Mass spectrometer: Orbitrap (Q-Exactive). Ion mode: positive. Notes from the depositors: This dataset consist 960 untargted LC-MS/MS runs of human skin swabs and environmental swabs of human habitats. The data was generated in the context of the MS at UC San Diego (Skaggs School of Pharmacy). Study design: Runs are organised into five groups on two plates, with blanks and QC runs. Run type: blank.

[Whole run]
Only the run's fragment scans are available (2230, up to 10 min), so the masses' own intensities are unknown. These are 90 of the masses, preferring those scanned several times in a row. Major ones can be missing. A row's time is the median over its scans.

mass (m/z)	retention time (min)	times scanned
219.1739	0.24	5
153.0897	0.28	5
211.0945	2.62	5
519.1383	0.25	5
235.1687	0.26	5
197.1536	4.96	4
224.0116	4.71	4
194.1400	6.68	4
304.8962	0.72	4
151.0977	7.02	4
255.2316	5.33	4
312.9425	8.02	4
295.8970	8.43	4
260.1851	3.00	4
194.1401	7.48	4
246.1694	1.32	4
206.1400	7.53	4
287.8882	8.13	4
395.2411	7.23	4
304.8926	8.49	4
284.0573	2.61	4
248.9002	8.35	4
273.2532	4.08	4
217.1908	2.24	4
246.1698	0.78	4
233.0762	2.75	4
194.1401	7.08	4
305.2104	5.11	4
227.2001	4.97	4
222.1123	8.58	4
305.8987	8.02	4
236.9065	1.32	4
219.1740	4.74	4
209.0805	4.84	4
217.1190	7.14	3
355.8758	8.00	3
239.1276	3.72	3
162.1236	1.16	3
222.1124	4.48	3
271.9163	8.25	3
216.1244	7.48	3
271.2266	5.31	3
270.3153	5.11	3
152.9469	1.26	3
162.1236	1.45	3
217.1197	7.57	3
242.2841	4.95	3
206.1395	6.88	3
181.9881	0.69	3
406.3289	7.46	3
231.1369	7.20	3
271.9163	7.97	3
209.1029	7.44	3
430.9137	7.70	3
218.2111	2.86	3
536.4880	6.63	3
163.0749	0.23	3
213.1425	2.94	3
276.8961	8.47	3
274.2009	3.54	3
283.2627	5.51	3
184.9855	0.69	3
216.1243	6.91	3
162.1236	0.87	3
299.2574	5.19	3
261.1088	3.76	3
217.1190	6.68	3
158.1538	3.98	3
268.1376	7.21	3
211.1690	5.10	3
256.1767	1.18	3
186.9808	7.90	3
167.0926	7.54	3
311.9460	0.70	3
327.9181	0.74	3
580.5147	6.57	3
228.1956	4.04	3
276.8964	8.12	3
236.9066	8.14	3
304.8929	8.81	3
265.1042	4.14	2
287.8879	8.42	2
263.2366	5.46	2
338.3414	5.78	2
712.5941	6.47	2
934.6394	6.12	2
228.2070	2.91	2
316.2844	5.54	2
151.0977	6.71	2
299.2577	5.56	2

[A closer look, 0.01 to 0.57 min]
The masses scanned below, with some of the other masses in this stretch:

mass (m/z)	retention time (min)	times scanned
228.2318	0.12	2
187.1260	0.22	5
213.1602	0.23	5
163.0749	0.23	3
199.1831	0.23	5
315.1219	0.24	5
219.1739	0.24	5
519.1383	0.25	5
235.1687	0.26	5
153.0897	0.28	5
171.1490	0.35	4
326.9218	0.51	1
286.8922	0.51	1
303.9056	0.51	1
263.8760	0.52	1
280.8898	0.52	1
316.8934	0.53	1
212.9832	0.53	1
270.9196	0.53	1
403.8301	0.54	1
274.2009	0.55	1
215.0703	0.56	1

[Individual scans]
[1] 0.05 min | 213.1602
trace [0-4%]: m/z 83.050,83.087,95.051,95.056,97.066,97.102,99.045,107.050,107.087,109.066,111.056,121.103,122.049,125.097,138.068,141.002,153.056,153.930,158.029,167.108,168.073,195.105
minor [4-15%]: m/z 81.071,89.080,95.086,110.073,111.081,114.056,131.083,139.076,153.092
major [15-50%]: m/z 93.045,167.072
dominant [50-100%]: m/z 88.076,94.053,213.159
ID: Ion formula probably C11H21N2O2+. This spectrum alone may not be enough to confirm it. Estimated probability 0.60.
Annotated peaks: 81.071: C6H9+; 88.076: C4H10NO+; 93.045: C5H5N2+; 94.053: C5H6N2+•; 95.086: C7H11+; 111.081: C7H11O+; 114.056: C5H8NO2+ loss of C6H13N; 139.076: C8H11O2+ loss of C3H10N2; 153.092: C9H13O2+ loss of C2H8N2; 213.159: C11H21N2O2+ precursor
Chance of each structure for C11H20N2O2 [M+H]+: 0.27 N-cyclohexylmorpholine-4-carboxamide, O=C(NC1CCCCC1)N1CCOCC1; 0.73 not listed

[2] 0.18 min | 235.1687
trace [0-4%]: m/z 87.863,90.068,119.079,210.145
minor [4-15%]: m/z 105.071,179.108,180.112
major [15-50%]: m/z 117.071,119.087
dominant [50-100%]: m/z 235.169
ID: Ion formula probably C15H23O2+.

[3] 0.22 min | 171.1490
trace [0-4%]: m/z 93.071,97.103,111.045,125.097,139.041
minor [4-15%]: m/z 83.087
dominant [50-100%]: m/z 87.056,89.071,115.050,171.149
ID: Ion C9H19N2O+, likely [M+H]+ of C9H18N2O; structure open. Estimated probability 0.87.
Annotated peaks: 87.056: C3H7N2O+ loss of C6H12; 89.071: C3H9N2O+ loss of C6H10; 171.149: C9H19N2O+ precursor

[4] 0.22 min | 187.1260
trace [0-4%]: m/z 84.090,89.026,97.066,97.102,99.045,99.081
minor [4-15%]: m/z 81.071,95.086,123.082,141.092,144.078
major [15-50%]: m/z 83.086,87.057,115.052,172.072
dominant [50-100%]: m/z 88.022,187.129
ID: Low-mass fragments fit 83.086 C6H11+.

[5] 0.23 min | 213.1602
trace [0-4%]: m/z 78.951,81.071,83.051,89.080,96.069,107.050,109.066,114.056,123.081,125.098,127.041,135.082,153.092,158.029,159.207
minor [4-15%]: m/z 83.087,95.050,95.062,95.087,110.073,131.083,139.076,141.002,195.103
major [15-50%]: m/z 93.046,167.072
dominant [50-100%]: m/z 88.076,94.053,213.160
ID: Low-mass fragments fit 139.076 C8H11O2+, 88.076 C4H10NO+.

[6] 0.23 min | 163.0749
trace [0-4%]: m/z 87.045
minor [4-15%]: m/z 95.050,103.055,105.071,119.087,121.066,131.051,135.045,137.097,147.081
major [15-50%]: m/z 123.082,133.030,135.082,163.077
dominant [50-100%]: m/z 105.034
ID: Ion C10H11O2+, likely [M+H]+ of C10H10O2; structure open. A better scan would help confirm this. Estimated probability 0.91.
Annotated peaks: 103.055: C8H7+ loss of C2H4O2; 105.034: C7H5O+ loss of C3H6O; 105.071: C8H9+ loss of C2H2O2; 119.087: C9H11+ loss of CO2; 121.066: C8H9O+ loss of C2H2O; 135.045: C8H7O2+ loss of C2H4; 163.077: C10H11O2+ precursor
Chance of each structure for C10H10O2 [M+H]+: 0.31 Allyl benzoate, C=CCOC(=O)c1ccccc1; 0.14 Benzoylacetone, CC(=O)CC(=O)c1ccccc1; 0.13 cyclopropyl benzoate, O=C(OC1CC1)c1ccccc1; 0.42 not listed

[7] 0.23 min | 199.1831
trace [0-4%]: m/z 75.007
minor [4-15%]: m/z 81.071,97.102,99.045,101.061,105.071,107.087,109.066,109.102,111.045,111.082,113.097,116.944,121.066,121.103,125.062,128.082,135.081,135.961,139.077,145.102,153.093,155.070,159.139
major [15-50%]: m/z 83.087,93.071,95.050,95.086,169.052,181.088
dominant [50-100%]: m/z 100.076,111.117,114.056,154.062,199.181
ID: Not annotated.

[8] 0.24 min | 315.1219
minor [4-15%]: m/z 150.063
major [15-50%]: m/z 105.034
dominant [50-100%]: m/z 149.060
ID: Likely Diethylene glycol dibenzoate, O=C(OCCOCCOC(=O)c1ccccc1)c1ccccc1 or a close isomer (C18H18O5, [M+H]+). Estimated probability 0.89.
Annotated peaks: 105.034: C7H5O+; 149.060: C9H9O2+
Chance of each structure for C18H18O5 [M+H]+: 0.42 Diethylene glycol dibenzoate, O=C(OCCOCCOC(=O)c1ccccc1)c1ccccc1; 0.58 not listed

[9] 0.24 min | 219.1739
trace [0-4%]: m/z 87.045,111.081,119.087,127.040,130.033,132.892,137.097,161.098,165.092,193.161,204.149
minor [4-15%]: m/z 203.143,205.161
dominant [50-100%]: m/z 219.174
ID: Composition C15H23O+; not identified further.

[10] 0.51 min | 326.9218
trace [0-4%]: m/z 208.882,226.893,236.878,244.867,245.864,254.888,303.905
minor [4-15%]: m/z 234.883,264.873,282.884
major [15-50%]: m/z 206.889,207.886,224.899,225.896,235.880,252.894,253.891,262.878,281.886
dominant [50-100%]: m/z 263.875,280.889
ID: Likely inorganic or metal-containing ion. Estimated probability 0.80.

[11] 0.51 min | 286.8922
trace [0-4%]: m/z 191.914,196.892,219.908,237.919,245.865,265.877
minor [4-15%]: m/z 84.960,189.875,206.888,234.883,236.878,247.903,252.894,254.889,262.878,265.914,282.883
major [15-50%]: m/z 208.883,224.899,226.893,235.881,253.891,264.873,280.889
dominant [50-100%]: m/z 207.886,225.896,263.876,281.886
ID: Likely inorganic or metal-containing ion. Estimated probability 0.80.

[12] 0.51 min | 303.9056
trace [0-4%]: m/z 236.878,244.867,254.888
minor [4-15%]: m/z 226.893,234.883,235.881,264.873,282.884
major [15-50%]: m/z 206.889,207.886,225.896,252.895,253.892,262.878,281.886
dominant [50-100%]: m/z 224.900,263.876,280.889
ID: Likely inorganic or metal-containing ion. Estimated probability 0.65.

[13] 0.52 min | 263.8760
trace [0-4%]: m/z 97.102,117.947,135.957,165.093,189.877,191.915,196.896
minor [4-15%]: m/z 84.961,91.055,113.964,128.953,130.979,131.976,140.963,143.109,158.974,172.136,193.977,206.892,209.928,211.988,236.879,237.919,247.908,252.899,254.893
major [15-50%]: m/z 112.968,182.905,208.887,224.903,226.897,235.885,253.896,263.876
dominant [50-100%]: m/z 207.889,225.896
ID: Likely inorganic or metal-containing ion. Estimated probability 0.80.

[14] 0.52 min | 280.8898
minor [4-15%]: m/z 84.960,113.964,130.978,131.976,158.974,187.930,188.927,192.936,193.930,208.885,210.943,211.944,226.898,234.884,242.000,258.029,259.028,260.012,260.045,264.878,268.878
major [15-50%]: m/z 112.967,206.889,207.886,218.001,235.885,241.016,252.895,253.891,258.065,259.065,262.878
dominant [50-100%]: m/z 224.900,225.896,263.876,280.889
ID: Likely inorganic or metal-containing ion. Estimated probability 0.65.

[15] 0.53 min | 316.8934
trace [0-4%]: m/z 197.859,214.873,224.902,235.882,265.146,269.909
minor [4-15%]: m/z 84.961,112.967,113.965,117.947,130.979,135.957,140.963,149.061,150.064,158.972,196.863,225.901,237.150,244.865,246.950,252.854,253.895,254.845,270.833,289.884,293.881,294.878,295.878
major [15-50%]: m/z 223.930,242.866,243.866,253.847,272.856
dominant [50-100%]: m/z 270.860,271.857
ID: Likely inorganic or metal-containing ion. Estimated probability 0.65.

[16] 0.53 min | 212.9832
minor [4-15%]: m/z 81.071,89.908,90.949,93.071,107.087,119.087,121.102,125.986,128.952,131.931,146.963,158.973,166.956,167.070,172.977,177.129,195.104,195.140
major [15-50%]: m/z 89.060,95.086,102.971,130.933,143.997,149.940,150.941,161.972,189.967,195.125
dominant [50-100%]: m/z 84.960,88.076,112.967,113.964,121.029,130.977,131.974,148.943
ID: Not annotated.

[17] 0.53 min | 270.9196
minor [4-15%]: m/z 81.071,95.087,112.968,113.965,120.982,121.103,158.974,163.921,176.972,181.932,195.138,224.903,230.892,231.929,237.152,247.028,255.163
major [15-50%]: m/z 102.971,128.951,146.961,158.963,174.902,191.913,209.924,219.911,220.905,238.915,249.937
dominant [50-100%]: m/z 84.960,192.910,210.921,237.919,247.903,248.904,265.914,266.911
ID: Likely inorganic or metal-containing ion. Estimated probability 0.65.

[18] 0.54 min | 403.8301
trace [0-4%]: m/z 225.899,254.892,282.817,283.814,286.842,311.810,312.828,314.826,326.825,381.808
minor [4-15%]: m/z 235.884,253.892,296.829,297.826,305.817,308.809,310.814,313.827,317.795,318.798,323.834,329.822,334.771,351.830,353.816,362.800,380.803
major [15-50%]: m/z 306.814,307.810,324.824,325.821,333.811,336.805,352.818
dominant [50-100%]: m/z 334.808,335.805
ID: Likely inorganic or metal-containing ion. Estimated probability 0.65.

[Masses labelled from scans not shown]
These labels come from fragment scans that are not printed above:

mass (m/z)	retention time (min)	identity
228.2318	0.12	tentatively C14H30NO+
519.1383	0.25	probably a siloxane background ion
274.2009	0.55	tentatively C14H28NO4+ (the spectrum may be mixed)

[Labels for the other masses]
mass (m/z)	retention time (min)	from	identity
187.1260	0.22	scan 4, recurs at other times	unassigned (perhaps background, or a peak's tail)
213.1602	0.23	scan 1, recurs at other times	tentatively C11H21N2O2+ (perhaps background, or a peak's tail)
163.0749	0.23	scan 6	probably C10H10O2 [M+H]+
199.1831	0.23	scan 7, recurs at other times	unassigned (perhaps background, or a peak's tail)
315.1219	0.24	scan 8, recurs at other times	likely Diethylene glycol dibenzoate or an isomer, C18H18O5 [M+H]+, usually a lab contaminant (perhaps background, or a peak's tail)
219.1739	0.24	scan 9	probably C15H23O+
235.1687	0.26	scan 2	tentatively C15H23O2+
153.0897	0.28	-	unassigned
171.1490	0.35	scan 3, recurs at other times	probably C9H18N2O [M+H]+ (perhaps background, or a peak's tail)
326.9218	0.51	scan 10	probably an inorganic or metal-containing ion
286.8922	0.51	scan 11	probably an inorganic or metal-containing ion
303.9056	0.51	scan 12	probably an inorganic or metal-containing ion
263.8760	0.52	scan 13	probably an inorganic or metal-containing ion
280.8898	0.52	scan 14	probably an inorganic or metal-containing ion
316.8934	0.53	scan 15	probably an inorganic or metal-containing ion
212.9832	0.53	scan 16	unassigned
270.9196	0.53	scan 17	probably an inorganic or metal-containing ion
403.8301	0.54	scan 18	probably an inorganic or metal-containing ion
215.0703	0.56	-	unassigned